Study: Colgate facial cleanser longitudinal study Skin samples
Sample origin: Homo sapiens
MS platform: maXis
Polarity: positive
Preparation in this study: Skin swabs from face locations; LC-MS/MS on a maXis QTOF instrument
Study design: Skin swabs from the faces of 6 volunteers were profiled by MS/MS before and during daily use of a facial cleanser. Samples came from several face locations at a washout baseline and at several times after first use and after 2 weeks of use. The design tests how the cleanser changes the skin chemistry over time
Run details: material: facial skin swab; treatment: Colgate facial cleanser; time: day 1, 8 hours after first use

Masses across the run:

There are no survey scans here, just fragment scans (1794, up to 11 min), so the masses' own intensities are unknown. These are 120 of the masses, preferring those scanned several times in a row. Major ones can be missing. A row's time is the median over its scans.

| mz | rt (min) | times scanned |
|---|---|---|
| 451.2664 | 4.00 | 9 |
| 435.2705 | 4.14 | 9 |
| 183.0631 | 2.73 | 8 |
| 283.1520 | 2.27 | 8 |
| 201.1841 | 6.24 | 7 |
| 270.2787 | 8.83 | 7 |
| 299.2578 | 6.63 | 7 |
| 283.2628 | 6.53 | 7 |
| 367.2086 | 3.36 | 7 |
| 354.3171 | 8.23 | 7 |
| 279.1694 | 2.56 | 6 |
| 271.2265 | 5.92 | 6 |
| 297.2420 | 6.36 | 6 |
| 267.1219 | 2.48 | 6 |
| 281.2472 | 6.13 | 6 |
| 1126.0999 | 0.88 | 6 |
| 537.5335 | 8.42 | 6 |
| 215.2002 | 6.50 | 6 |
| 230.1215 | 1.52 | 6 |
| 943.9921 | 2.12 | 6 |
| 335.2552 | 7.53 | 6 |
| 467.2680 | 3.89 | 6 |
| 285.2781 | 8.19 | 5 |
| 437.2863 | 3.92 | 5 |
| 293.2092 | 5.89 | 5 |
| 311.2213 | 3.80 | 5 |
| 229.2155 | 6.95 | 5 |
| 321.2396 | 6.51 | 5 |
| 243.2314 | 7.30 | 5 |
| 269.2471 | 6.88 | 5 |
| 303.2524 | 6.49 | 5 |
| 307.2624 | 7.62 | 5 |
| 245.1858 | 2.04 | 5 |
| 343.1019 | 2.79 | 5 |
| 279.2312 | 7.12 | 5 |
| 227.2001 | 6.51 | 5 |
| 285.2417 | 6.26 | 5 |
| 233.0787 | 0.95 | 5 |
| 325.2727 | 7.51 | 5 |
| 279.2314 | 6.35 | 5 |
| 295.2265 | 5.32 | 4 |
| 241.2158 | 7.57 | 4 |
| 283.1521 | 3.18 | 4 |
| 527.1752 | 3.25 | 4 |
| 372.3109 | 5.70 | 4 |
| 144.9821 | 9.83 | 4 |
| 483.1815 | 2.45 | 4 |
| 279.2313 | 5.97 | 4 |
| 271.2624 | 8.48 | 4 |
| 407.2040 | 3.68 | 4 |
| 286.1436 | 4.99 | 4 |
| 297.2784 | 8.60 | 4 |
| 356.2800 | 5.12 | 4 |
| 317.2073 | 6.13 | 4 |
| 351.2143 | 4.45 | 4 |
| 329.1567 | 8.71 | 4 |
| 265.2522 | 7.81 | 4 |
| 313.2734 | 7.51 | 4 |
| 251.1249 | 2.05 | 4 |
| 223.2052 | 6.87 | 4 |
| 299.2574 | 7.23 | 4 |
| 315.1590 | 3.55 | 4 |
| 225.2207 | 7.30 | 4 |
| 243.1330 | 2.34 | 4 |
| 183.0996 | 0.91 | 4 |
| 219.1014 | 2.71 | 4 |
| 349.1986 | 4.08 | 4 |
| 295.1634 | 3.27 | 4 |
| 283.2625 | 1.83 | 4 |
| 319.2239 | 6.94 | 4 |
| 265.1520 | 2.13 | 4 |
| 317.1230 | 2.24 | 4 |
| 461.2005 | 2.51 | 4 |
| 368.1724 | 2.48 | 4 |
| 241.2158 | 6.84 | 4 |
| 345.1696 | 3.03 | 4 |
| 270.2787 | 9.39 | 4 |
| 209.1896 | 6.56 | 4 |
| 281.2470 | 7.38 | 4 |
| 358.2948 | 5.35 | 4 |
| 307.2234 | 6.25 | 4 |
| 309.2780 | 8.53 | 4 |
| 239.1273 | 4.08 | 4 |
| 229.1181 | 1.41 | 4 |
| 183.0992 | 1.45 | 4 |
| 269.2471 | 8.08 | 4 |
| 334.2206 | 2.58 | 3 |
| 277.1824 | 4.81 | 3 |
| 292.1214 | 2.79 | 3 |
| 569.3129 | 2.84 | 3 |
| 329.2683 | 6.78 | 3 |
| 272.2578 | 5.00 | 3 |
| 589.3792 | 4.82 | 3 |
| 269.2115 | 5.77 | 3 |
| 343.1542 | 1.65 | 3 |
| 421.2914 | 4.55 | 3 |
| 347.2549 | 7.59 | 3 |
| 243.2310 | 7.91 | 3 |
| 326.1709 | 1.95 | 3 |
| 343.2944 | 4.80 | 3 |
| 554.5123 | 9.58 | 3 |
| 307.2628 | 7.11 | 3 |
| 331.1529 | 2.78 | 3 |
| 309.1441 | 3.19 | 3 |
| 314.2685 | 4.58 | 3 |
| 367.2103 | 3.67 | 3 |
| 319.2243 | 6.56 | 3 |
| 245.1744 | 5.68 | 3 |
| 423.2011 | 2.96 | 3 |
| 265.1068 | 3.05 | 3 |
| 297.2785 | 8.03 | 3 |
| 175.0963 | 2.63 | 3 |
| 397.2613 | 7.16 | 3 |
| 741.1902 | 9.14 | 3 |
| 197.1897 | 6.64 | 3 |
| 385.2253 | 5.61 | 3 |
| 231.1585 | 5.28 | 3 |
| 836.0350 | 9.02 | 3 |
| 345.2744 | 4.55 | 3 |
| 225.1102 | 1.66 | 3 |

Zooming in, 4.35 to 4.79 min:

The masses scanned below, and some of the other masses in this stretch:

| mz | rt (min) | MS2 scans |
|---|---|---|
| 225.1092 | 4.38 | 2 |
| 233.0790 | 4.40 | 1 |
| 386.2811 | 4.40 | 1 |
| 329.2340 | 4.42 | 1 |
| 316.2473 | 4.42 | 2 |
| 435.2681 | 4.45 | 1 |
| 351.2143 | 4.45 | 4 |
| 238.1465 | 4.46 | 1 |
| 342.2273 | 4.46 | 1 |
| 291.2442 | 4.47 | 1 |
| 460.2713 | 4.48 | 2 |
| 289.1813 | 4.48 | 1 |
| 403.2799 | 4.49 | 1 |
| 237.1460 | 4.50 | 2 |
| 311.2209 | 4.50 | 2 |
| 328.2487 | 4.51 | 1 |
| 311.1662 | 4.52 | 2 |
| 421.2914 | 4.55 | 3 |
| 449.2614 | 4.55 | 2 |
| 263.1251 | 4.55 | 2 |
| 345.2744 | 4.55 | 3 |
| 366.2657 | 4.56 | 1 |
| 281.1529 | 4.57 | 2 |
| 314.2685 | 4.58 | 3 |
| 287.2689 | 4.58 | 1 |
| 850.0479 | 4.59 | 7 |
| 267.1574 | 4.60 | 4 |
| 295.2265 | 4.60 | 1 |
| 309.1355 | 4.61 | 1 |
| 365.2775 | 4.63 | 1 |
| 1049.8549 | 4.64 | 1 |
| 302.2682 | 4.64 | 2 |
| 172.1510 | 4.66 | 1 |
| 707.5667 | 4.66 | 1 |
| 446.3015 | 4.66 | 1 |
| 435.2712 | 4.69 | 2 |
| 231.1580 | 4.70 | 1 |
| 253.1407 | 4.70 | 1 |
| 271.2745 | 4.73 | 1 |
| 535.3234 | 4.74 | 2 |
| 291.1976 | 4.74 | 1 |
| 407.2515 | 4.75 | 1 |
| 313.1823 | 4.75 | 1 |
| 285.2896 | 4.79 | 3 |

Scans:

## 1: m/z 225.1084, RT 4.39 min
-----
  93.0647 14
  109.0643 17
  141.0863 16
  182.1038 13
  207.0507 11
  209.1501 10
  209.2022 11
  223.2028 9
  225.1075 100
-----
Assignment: Ion formula probably C10H18NaO4+. This scan alone may not settle the call.

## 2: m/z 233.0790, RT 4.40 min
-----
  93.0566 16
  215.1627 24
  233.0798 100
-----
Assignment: Ion formula probably C11H14NaO4+. This scan alone may not settle the call.

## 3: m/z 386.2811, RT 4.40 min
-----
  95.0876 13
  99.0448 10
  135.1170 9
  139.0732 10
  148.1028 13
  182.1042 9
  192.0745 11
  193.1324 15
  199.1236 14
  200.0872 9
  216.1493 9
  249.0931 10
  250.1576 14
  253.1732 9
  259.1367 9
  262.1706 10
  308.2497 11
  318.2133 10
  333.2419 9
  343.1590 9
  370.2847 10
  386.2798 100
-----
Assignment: Ion formula probably C23H36N3O2+. This scan alone may not settle the call.

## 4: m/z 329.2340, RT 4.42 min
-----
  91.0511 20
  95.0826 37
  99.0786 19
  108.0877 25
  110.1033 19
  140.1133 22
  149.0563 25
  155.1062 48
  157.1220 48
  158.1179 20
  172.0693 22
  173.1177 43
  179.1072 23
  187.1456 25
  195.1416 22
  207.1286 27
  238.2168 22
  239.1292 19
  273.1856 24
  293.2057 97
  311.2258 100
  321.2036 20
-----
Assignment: Ion formula probably C18H33O5+. This scan alone may not settle the call. Much of the strong signal is not assigned to this ion.

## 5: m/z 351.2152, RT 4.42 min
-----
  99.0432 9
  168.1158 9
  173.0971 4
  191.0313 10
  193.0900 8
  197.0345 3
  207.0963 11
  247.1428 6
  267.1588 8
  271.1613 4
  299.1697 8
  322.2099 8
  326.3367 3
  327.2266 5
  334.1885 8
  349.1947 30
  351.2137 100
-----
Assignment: Ion formula probably C20H31O5+. This scan alone may not settle the call.

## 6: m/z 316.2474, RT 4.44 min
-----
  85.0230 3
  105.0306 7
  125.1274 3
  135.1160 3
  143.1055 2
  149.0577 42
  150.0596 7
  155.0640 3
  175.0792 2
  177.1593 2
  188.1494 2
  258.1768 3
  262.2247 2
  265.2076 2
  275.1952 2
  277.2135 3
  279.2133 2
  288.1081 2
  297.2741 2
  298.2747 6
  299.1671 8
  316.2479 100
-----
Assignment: Ion formula probably C17H34NO4+. This scan alone may not settle the call.

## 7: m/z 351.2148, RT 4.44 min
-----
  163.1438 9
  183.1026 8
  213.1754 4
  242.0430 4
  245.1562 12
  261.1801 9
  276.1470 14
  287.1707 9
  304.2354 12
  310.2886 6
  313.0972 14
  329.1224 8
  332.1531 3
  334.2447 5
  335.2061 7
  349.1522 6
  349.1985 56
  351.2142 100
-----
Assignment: Ion formula probably C20H31O5+. This scan alone may not settle the call.

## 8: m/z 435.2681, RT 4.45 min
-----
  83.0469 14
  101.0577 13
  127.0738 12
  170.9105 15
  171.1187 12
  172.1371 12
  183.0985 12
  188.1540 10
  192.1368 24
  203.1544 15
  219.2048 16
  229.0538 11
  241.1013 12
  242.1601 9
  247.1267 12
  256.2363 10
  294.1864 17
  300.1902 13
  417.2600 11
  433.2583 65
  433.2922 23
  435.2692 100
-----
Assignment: Neutral losses: H2O to 417.2600.

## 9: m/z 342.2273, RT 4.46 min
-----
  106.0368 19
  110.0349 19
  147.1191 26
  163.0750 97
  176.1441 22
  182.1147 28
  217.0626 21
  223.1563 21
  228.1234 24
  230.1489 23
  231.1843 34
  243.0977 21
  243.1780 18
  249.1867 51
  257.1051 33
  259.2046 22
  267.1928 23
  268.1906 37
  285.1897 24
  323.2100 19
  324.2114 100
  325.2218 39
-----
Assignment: Peaks explained: 268.1906 C15H26NO3+, 228.1234 C11H18NO4+, 176.1441 C12H18N+, 163.0750 C10H11O2+. Ion formula probably C18H32NO5+.

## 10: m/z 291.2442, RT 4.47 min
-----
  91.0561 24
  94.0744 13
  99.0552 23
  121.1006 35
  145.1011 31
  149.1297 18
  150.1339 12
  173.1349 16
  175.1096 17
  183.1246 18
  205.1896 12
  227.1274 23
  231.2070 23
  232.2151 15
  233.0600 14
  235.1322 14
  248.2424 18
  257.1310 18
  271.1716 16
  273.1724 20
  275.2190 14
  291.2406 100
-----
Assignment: Fragments with one fitting formula: 145.1011 C11H13+, 121.1006 C9H13+, 99.0552 C4H7N2O+.

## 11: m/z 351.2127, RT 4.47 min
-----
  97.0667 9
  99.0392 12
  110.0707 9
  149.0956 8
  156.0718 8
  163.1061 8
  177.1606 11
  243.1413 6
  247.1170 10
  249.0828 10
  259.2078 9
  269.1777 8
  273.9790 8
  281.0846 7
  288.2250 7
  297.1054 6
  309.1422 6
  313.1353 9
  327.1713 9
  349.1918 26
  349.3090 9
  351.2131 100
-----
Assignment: Ion formula probably C20H31O5+. This scan alone may not settle the call.

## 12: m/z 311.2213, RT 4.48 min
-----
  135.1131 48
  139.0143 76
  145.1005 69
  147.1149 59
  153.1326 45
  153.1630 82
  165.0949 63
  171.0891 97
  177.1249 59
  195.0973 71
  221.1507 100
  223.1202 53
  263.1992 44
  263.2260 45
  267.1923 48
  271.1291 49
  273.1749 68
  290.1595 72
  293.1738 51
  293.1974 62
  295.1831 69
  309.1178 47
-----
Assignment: Ion formula probably C18H31O4+. This scan alone may not settle the call.

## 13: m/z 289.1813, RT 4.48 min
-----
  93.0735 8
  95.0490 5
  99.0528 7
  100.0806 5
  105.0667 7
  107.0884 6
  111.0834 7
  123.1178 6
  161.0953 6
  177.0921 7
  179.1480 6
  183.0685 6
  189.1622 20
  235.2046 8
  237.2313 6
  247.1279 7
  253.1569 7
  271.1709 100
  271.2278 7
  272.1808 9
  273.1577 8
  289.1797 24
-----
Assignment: Likely formula C15H28O3S ([M+H]+, ion C15H29O3S+). This scan alone may not settle the call.

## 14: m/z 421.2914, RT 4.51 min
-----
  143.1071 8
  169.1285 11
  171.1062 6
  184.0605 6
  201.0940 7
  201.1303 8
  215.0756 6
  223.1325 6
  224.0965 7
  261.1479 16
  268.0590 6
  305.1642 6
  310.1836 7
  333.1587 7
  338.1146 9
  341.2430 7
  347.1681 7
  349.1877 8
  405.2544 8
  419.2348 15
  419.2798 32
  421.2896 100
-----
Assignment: Ion formula probably C20H41N2O7+. This ion alone may not settle the call.

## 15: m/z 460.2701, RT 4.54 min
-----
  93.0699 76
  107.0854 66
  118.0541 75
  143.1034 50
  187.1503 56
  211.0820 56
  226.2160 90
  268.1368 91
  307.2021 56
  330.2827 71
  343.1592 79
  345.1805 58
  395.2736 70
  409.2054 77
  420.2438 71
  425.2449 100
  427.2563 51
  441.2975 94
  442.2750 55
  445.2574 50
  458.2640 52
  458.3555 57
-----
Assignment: Fragments with one fitting formula: 107.0854 C8H11+, 93.0699 C7H9+.

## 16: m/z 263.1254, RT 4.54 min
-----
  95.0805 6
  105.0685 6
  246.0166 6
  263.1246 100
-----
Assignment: Ion formula probably C13H20NaO4+. This ion alone may not settle the call.

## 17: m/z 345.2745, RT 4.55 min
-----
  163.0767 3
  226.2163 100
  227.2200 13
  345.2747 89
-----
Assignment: [M+H]+ of C18H36N2O4; probably CCCCCCCCCCCC(=O)NCCN(CCO)CC(=O)O or a near isomer.

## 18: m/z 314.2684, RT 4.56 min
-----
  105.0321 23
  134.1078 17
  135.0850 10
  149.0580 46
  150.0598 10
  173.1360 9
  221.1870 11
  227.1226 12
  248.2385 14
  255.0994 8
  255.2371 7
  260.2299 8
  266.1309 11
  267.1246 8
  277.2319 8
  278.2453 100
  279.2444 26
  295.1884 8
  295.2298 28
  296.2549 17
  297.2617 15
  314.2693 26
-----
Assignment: Likely formula C18H35NO3 ([M+H]+, ion C18H36NO3+).

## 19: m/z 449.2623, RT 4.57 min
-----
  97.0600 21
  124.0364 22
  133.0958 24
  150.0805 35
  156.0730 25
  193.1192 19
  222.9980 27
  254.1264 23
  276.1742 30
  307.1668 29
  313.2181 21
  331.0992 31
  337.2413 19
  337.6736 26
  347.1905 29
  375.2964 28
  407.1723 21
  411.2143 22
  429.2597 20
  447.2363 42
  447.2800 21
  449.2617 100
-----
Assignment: Fragments with one fitting formula: 133.0958 C5H13N2O2+.

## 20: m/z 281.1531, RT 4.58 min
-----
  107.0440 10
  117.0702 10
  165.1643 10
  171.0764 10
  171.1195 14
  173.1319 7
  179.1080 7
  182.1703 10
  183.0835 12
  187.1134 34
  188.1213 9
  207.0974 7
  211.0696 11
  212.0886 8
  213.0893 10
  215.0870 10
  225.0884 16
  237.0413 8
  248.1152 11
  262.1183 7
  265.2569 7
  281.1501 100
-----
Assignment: Neutral losses: C5H8 to 213.0893. Fragments with one fitting formula: 117.0702 C9H9+.

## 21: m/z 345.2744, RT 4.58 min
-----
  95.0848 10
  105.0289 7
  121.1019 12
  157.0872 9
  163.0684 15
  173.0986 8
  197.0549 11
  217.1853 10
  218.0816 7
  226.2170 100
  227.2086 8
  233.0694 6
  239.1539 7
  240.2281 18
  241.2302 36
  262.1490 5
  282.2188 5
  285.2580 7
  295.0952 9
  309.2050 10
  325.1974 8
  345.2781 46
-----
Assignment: [M+H]+ of C18H36N2O4; a weak lead is CCCCCCCCCCCC(=O)NCCN(CCO)CC(=O)O or something close to it. This scan alone may not settle the call.

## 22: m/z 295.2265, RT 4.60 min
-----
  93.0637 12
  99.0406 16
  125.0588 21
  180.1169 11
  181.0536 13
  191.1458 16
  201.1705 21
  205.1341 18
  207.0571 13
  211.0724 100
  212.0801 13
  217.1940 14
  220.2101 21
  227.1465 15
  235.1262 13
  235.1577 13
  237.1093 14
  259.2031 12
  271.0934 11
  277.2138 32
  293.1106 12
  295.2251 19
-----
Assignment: Fragment formulas: 277.2138 C18H29O2+, 217.1940 C16H25+, 125.0588 C7H9O2+. Likely formula C18H30O3 ([M+H]+, ion C18H31O3+). Much of the strong signal is not assigned to this ion.

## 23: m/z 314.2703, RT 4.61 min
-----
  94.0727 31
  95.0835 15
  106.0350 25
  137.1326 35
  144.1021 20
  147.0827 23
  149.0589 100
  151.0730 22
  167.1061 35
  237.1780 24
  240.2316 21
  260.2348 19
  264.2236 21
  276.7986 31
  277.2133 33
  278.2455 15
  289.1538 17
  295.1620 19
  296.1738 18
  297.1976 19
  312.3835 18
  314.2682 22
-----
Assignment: Ion formula probably C18H36NO3+. Much of the strong signal is not assigned to this ion.

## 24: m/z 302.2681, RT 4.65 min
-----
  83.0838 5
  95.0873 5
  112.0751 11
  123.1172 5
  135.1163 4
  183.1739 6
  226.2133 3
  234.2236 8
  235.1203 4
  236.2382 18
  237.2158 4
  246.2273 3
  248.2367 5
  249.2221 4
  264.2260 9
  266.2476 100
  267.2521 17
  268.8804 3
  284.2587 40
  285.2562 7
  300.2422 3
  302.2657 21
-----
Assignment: Tentatively the lipid SPB 17:1;O3 (C17H35NO3, [M+H]+).

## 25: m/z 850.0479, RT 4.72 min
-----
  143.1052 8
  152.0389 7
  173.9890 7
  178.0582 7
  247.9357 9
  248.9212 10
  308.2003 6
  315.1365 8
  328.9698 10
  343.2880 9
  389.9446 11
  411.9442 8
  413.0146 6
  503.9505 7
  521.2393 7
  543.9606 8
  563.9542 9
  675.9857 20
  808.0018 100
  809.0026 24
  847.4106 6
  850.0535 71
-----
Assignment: Neutral losses: C3H6 to 808.0018.

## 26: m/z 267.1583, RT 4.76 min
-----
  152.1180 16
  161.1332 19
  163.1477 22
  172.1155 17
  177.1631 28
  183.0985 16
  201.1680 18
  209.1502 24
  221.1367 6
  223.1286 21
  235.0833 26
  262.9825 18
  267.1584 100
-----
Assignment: Ion formula probably C15H23O4+. This scan alone may not settle the call.

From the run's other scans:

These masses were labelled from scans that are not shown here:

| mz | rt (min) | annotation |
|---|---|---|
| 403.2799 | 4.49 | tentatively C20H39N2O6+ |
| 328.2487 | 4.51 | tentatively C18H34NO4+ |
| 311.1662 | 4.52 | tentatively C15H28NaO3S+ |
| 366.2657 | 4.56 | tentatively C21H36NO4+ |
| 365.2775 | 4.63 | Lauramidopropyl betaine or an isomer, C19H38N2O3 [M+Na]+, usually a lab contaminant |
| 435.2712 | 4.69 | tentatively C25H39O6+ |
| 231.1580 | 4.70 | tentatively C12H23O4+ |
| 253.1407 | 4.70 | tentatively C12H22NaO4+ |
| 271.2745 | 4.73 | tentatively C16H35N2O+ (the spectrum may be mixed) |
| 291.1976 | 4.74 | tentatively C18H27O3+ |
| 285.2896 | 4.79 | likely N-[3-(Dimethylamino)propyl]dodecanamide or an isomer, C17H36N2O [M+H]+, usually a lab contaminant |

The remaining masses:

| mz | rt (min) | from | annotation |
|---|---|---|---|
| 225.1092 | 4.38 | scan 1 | tentatively C10H18NaO4+ |
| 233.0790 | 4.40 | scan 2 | tentatively C11H14NaO4+ |
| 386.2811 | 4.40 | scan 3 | tentatively C23H36N3O2+ |
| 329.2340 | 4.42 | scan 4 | tentatively C18H33O5+ (the spectrum may be mixed) |
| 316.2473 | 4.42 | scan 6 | tentatively C17H34NO4+ |
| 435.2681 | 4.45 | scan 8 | unlabelled |
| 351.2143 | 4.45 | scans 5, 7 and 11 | tentatively C20H31O5+ |
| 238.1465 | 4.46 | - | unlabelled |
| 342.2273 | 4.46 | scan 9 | tentatively C18H32NO5+ |
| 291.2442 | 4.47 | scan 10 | unlabelled |
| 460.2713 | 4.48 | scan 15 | unlabelled |
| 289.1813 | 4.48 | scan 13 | probably C15H28O3S [M+H]+ |
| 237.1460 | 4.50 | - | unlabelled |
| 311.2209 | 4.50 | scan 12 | tentatively C18H31O4+ |
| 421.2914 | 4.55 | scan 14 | tentatively C20H41N2O7+ |
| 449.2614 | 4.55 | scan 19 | unlabelled |
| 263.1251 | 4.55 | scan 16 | tentatively C13H20NaO4+ |
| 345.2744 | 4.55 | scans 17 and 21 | likely CCCCCCCCCCCC(=O)NCCN(CCO)CC(=O)O or an isomer, C18H36N2O4 [M+H]+, usually a lab contaminant |
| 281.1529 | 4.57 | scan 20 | unlabelled |
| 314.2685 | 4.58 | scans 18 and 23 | probably C18H35NO3 [M+H]+ |
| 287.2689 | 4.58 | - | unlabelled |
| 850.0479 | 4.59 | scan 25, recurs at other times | unlabelled (perhaps background, or a peak's tail) |
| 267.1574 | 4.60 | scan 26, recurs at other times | tentatively C15H23O4+ (perhaps background, or a peak's tail) |
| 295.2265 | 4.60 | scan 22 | probably C18H30O3 [M+H]+ (the spectrum may be mixed) |
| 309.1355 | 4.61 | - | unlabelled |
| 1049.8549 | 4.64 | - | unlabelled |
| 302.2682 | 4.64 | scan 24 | tentatively SPB 17:1;O3, C17H35NO3 [M+H]+ |
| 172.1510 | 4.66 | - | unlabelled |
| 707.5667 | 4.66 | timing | probably [2M+Na]+ of the molecule that gives 365.2775 (Lauramidopropyl betaine or an isomer), usually a lab contaminant |
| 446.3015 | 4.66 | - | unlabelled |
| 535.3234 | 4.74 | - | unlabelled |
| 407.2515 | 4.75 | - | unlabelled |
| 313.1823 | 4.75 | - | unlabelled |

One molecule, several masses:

- At 4.63 min, 2 masses probably come from one molecule, Lauramidopropyl betaine or an isomer (C19H38N2O3), usually a lab contaminant: 365.2775 [M+Na]+ and 707.5667 [2M+Na]+.